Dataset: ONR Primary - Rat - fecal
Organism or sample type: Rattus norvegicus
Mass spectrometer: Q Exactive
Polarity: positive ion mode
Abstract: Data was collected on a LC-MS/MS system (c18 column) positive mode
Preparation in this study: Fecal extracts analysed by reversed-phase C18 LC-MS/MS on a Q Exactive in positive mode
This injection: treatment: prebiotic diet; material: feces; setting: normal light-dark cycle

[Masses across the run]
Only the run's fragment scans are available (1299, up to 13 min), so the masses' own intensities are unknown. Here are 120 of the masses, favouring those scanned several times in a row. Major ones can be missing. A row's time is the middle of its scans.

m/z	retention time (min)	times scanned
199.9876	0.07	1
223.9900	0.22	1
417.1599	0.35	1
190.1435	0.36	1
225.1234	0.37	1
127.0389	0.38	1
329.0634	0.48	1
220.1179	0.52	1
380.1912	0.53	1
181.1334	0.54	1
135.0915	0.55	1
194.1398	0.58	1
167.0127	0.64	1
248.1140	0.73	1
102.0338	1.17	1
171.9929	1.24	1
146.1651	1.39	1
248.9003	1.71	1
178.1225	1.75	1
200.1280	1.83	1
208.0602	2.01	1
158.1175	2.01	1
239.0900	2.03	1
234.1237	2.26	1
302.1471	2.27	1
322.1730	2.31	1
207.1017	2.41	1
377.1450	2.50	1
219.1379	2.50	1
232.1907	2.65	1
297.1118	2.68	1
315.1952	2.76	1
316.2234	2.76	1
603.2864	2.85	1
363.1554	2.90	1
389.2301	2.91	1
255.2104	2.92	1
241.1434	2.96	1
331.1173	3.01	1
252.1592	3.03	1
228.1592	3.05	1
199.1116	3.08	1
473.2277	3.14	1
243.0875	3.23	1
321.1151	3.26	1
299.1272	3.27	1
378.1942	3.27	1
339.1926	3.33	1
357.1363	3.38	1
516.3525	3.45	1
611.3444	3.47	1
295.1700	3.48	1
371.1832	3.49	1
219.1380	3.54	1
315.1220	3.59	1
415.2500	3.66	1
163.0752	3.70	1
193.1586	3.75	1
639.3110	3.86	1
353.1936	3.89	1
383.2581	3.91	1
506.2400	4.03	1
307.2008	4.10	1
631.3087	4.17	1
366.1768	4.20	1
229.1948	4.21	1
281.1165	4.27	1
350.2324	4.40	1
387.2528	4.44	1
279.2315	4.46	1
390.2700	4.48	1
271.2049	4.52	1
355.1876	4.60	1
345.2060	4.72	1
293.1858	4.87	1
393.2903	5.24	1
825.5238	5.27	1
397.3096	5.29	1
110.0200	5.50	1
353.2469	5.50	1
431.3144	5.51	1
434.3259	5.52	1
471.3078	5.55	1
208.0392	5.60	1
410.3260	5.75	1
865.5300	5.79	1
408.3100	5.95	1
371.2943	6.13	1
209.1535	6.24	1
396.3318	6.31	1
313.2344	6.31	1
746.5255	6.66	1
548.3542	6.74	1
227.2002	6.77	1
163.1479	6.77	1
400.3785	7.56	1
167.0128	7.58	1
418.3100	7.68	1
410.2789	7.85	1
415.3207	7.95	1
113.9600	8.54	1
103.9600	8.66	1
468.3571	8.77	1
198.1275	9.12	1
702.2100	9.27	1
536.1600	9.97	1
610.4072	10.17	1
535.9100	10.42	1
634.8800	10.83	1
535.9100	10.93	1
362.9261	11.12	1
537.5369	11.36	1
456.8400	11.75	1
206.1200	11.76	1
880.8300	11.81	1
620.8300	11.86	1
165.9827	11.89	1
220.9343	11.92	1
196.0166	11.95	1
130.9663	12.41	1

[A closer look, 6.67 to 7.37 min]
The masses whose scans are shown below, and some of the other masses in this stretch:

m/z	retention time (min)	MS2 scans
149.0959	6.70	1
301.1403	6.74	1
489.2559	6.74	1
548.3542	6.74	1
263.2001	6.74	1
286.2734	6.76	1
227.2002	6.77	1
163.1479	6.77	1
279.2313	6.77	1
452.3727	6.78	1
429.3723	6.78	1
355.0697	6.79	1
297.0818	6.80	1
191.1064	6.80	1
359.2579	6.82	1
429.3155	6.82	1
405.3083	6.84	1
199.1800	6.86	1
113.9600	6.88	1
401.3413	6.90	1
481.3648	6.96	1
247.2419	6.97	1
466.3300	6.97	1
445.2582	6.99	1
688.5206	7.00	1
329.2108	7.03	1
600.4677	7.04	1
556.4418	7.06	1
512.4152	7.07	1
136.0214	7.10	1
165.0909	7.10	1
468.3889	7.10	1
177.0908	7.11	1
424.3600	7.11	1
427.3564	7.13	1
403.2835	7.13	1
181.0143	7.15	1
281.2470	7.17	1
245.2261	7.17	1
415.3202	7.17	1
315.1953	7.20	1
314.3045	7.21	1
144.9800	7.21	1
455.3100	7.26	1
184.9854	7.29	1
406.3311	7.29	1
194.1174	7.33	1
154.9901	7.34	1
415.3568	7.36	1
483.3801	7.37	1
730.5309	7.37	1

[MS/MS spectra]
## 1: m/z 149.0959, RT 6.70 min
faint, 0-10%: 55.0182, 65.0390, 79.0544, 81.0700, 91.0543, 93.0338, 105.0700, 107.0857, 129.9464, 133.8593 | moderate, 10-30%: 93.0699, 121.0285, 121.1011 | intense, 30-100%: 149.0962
Ion formula C10H13O+; adduct and structure open.
Ranked candidates for C10H14O2 [M+H-H2O]+:
  Perillic acid, C=C(C)C1CC=C(C(=O)O)CC1, p=0.46
  other, p=0.54
Fragment ions:
  55.0182: C3H3O+ loss of C7H10
  65.0390: C5H5+ loss of C5H8O
  79.0544: C6H7+ loss of C4H6O
  81.0700: C6H9+ loss of C4H4O
  91.0543: C7H7+ loss of C3H6O
  93.0338: C6H5O+ loss of C4H8
  93.0699: C7H9+ loss of C3H4O
  105.0700: C8H9+ loss of C2H4O
  107.0857: C8H11+ loss of C2H2O
  121.1011: C9H13+ loss of CO
  149.0962: C10H13O+ (precursor)

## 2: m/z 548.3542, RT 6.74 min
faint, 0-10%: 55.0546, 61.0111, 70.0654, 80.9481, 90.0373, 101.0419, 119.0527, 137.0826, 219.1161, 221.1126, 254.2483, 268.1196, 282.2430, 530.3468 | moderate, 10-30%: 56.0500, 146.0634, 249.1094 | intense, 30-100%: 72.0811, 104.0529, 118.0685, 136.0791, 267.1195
By mass alone: 72.0811 C4H10N+, 70.0654 C4H8N+, 56.0500 C3H6N+. Tentative formulas, best first: C27H54N3O4S2+, score 0.10. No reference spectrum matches.

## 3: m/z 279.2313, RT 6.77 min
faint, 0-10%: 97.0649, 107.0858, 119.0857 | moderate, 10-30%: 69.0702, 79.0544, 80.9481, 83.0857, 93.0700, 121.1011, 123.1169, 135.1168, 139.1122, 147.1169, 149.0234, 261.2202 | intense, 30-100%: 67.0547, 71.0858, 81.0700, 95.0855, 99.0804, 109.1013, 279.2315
Ion formula C18H31O2+; adduct and structure open. Class: Fatty Acyls.
Fragment ions:
  67.0547: C5H7+
  69.0702: C5H9+
  71.0858: C5H11+
  79.0544: C6H7+
  81.0700: C6H9+
  83.0857: C6H11+
  93.0700: C7H9+
  95.0855: C7H11+
  97.0649: C6H9O+
  99.0804: C6H11O+
  107.0858: C8H11+
  109.1013: C8H13+
  119.0857: C9H11+
  121.1011: C9H13+
  123.1169: C9H15+
  135.1168: C10H15+
  139.1122: C9H15O+
  147.1169: C11H15+
  279.2315: C18H31O2+ (precursor)

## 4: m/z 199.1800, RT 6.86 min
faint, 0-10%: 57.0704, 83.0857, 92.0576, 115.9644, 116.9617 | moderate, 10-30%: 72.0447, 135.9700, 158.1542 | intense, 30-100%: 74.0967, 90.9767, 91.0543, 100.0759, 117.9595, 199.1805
Ion C11H23N2O+, likely [M+H]+ of C11H22N2O; structure open. Class: Organic carbonic acids and derivatives.
Ranked candidates for C11H22N2O [M+H]+:
  3-cyclohexyl-1,1-diethylurea, CCN(CC)C(=O)NC1CCCCC1, p=0.38
  other, p=0.62
Fragment ions:
  72.0447: C3H6NO+
  74.0967: C4H12N+
  83.0857: C6H11+
  91.0543: C7H7+
  100.0759: C5H10NO+ loss of C6H13N
  158.1542: C9H20NO+ loss of C2H3N
  199.1805: C11H23N2O+ (precursor)

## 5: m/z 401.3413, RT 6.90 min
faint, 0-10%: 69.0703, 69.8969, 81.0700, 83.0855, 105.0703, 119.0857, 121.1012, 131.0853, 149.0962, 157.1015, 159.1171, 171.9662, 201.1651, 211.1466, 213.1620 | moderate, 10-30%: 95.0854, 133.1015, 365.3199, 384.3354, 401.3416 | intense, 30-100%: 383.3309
[M+H]+ of C27H44O2; a weak lead is 7-Oxocholesterol, CC(C)CCCC(C)C1CCC2C3C(=O)C=C4CC(O)CCC4(C)C3CCC12C or something close to it. Class: Steroids and steroid derivatives.
Ranked candidates for C27H44O2 [M+H]+:
  7-Oxocholesterol, CC(C)CCCC(C)C1CCC2C3C(=O)C=C4CC(O)CCC4(C)C3CCC12C, p=0.14
  alfacalcidol, C=C1C(=CC=C2CCCC3(C)C2CCC3C(C)CCCC(C)C)CC(O)CC1O, p=0.12
  cholesta-5,7-dien-3beta,25-diol, CC(CCCC(C)(C)O)C1CCC2C3=CC=C4CC(O)CCC4(C)C3CCC21C, p=0.06
  C=C1CCC(O)CC1=CC=C1CC(O)CC2(C)C1CCC2C(C)CCCC(C)C, p=0.04
  cholesta-5,7-dien-3beta,4beta-diol, CC(C)CCCC(C)C1CCC2C3=CC=C4C(O)C(O)CCC4(C)C3CCC21C, p=0.04
  other, p=0.60
Fragment ions:
  69.0703: C5H9+
  81.0700: C6H9+
  83.0855: C6H11+
  95.0854: C7H11+
  105.0703: C8H9+
  119.0857: C9H11+
  121.1012: C9H13+
  131.0853: C10H11+
  133.1015: C10H13+
  149.0962: C10H13O+
  157.1015: C12H13+
  159.1171: C12H15+
  365.3199: C27H41+ loss of 2 H2O
  383.3309: C27H43O+ loss of H2O
  401.3416: C27H45O2+ (precursor)

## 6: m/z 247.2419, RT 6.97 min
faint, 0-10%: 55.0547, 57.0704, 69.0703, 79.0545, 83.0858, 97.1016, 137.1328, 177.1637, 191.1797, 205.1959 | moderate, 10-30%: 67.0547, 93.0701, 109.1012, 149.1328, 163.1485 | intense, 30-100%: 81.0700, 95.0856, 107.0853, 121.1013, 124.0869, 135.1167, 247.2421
Ion formula C18H31+; adduct and structure open.
Fragment ions:
  55.0547: C4H7+
  57.0704: C4H9+
  67.0547: C5H7+
  69.0703: C5H9+
  79.0545: C6H7+
  81.0700: C6H9+
  83.0858: C6H11+
  93.0701: C7H9+
  95.0856: C7H11+
  97.1016: C7H13+
  107.0853: C8H11+
  109.1012: C8H13+
  121.1013: C9H13+
  135.1167: C10H15+
  137.1328: C10H17+
  149.1328: C11H17+ loss of C7H14
  163.1485: C12H19+ loss of C6H12
  177.1637: C13H21+ loss of C5H10
  191.1797: C14H23+ loss of C4H8
  205.1959: C15H25+ loss of C3H6
  247.2421: C18H31+ (precursor)

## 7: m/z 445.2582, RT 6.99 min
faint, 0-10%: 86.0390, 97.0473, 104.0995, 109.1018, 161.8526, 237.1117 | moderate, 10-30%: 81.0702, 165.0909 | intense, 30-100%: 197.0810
Ion formula probably C26H37O6+.
Fragment ions:
  81.0702: C6H9+
  109.1018: C8H13+
  165.0909: C10H13O2+
  197.0810: C10H13O4+
  237.1117: C13H17O4+

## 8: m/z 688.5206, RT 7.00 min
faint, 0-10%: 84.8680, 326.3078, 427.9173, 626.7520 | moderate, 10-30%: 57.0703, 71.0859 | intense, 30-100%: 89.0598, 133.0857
[M+NH4]+ of C34H70O12; a weak lead is CCCCCCCCCCCCOCCOCCOCCOCCOCCOCCOCCOCCOCCOCCOCCO or something close to it. Class: Organooxygen compounds.
Fragment ions:
  57.0703: C4H9+
  71.0859: C5H11+
  89.0598: C4H9O2+
  133.0857: C6H13O3+

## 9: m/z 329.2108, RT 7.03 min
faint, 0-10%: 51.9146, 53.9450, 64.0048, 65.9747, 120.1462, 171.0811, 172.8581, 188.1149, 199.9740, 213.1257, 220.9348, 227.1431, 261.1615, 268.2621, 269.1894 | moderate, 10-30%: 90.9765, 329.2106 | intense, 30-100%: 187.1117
Ion C21H29O3+, likely [M+H]+ of C21H28O3; structure open. Class: Prenol lipids. This scan alone may not settle the call.
Ranked candidates for C21H28O3 [M+H]+:
  methyl 7-oxodehydroabietate, COC(=O)C1(C)CCCC2(C)c3ccc(C(C)C)cc3C(=O)CC12, p=0.44
  COC(=O)C1(C)CCCC2(C)c3cc(O)c(C(C)C)cc3C=CC12, p=0.09
  C=C(C)c1cc(O)cc2c1CCC1C(C)(C(=O)OC)CCCC21C, p=0.08
  other, p=0.39
Fragment ions:
  171.0811: C12H11O+
  187.1117: C13H15O+
  227.1431: C16H19O+
  269.1894: C19H25O+ loss of C2H4O2
  329.2106: C21H29O3+ (precursor)

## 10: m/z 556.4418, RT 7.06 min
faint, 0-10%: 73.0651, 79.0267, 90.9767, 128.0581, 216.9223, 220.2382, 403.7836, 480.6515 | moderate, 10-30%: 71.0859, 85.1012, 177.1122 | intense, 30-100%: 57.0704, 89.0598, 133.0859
[M+NH4]+ of C28H58O9; probably Octaethylene glycol monododecyl ether, CCCCCCCCCCCCOCCOCCOCCOCCOCCOCCOCCOCCO or a near isomer. Class: Organooxygen compounds.
Fragment ions:
  57.0704: C4H9+
  71.0859: C5H11+
  73.0651: C4H9O+
  85.1012: C6H13+
  89.0598: C4H9O2+
  133.0859: C6H13O3+
  177.1122: C8H17O4+

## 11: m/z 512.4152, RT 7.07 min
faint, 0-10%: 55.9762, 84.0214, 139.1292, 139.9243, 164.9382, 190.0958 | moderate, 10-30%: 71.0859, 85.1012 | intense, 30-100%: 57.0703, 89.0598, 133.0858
[M+NH4]+ of C26H54O8; a weak lead is Dodecylheptaglycol, CCCCCCCCCCCCOCCOCCOCCOCCOCCOCCOCCO or something close to it. Class: Organooxygen compounds.
Fragment ions:
  57.0703: C4H9+
  71.0859: C5H11+
  85.1012: C6H13+
  89.0598: C4H9O2+
  133.0858: C6H13O3+

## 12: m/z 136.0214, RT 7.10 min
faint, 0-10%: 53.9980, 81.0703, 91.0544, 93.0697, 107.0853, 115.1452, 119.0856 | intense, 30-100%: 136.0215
Formula: undetermined. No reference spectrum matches.

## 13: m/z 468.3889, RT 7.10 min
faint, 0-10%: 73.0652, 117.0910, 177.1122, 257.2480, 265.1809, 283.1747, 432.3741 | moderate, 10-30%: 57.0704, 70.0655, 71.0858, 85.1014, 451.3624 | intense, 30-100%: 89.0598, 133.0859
[M+NH4]+ of C24H50O7; a weak lead is Hexaethylene glycol monododecyl ether, CCCCCCCCCCCCOCCOCCOCCOCCOCCOCCO or something close to it. Class: Organooxygen compounds.
Fragment ions:
  57.0704: C4H9+
  71.0858: C5H11+
  73.0652: C4H9O+
  85.1014: C6H13+
  283.1747: C12H27O7+
  451.3624: C24H51O7+ loss of NH3

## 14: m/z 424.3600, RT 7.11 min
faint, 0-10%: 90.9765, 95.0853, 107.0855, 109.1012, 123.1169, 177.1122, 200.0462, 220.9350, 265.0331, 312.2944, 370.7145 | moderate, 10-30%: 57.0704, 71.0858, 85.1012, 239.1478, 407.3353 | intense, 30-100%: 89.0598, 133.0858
By mass alone: 133.0858 C6H13O3+, 89.0598 C4H9O2+, 85.1012 C6H13+, 71.0858 C5H11+, 57.0704 C4H9+. Formula: undetermined. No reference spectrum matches.

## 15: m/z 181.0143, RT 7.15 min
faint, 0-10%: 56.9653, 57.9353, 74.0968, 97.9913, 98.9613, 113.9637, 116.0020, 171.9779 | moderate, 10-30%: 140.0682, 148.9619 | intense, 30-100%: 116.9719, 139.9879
Reads as inorganic or metal-containing ion.

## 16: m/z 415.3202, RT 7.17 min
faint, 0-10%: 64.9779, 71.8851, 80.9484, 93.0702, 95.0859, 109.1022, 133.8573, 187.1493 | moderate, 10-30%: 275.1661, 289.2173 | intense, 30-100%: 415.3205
Ion formula probably C27H43O3+.
Ranked candidates for C27H42O3 [M+H]+:
  CC=C1C(=O)C2C(CCC3(C)C(C(C)CCC(=O)OC)CCC23)C2(C)CCCCC12, p=0.20
  other, p=0.80
Fragment ions:
  93.0702: C7H9+
  95.0859: C7H11+
  109.1022: C8H13+
  289.2173: C19H29O2+
  415.3205: C27H43O3+ (precursor)

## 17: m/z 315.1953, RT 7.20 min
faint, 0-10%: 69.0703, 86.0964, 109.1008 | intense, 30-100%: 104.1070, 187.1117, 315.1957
Ion formula probably C20H27O3+.

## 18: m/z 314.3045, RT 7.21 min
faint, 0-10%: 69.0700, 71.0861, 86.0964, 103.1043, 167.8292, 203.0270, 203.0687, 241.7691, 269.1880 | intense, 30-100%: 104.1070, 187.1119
Ion formula C19H40NO2+; adduct and structure open. This scan alone may not settle the call.
Ranked candidates for C19H39NO2 [M+H]+:
  3-(dimethylamino)propyl tetradecanoate, CCCCCCCCCCCCCC(=O)OCCCN(C)C, p=0.16
  N-[(2R)-1-hydroxy-3-methylbutan-2-yl]tetradecanamide, CCCCCCCCCCCCCC(=O)NC(CO)C(C)C, p=0.09
  other, p=0.75
Fragment ions:
  69.0700: C5H9+
  71.0861: C5H11+
  86.0964: C5H12N+
  104.1070: C5H14NO+

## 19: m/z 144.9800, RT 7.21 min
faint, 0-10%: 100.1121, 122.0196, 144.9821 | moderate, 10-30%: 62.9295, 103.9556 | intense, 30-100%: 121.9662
Reads as inorganic or metal-containing ion. This scan alone may not settle the call.

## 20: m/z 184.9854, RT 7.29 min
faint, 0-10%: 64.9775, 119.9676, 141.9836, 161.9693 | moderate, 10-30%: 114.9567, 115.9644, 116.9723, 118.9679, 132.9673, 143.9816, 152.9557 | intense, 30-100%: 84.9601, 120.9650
Reads as inorganic or metal-containing ion.

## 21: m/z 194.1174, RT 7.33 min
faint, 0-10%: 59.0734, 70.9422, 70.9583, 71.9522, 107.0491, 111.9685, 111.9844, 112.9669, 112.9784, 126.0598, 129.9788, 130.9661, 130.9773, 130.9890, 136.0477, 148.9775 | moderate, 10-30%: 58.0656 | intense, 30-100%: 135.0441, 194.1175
Ion C11H16NO2+, likely [M]+ of C11H16NO2; structure open.
Ranked candidates for C11H16NO2 [M]+:
  (4-carboxyphenyl)methyl-trimethylazanium, C[N+](C)(C)Cc1ccc(C(=O)O)cc1, p=0.48
  (3-carboxyphenyl)methyl-trimethylazanium, C[N+](C)(C)Cc1cccc(C(=O)O)c1, p=0.03
  other, p=0.49
Fragment ions:
  58.0656: C3H8N+
  107.0491: C7H7O+ loss of C4H9NO
  135.0441: C8H7O2+ loss of C3H9N
  194.1175: C11H16NO2+ (precursor)

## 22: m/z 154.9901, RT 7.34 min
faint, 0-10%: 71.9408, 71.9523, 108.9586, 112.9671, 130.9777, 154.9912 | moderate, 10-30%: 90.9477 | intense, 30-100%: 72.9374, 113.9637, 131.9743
Reads as inorganic or metal-containing ion.

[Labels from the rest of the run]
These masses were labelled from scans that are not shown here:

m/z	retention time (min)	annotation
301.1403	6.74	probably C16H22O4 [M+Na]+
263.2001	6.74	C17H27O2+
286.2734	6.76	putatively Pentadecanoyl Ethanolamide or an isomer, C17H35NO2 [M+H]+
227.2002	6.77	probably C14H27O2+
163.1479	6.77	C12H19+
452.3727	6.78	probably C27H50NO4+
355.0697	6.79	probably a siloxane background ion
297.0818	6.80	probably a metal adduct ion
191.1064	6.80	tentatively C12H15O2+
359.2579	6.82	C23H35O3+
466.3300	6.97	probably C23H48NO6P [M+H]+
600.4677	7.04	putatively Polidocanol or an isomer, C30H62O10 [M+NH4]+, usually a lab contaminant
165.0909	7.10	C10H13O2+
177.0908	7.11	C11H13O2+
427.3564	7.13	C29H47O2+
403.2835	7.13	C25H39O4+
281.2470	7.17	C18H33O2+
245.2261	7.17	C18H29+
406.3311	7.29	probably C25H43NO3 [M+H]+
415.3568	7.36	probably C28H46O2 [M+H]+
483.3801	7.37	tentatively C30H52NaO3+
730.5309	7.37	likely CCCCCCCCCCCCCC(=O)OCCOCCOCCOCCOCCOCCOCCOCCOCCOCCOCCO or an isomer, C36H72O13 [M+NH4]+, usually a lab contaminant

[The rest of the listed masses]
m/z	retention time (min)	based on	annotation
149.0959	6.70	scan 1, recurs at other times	C10H13O+ (perhaps background, or a peak's tail)
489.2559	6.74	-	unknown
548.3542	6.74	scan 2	unknown
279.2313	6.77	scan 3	C18H31O2+
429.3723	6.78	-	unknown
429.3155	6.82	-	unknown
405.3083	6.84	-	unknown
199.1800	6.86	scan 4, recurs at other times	probably C11H22N2O [M+H]+ (perhaps background, or a peak's tail)
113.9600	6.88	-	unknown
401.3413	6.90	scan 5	tentatively 7-Oxocholesterol or an isomer, C27H44O2 [M+H]+
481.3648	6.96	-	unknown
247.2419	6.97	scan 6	C18H31+
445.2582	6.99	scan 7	tentatively C26H37O6+
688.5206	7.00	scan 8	tentatively CCCCCCCCCCCCOCCOCCOCCOCCOCCOCCOCCOCCOCCOCCOCCO or an isomer, C34H70O12 [M+NH4]+, usually a lab contaminant
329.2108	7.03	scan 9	probably C21H28O3 [M+H]+
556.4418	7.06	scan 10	likely Octaethylene glycol monododecyl ether or an isomer, C28H58O9 [M+NH4]+, usually a lab contaminant
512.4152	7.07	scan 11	tentatively Dodecylheptaglycol or an isomer, C26H54O8 [M+NH4]+, usually a lab contaminant
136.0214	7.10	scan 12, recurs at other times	unknown (perhaps background, or a peak's tail)
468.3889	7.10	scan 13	tentatively Hexaethylene glycol monododecyl ether or an isomer, C24H50O7 [M+NH4]+, usually a lab contaminant
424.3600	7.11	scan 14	unknown
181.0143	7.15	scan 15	probably an inorganic or metal-containing ion
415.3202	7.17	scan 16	tentatively C27H43O3+
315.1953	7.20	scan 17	tentatively C20H27O3+
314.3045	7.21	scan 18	probably C19H40NO2+
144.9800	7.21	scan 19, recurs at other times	probably an inorganic or metal-containing ion (perhaps background, or a peak's tail)
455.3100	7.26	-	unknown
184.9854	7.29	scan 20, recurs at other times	probably an inorganic or metal-containing ion (perhaps background, or a peak's tail)
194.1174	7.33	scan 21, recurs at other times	probably C11H16NO2 [M]+ (perhaps background, or a peak's tail)
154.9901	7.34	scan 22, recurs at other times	probably an inorganic or metal-containing ion (perhaps background, or a peak's tail)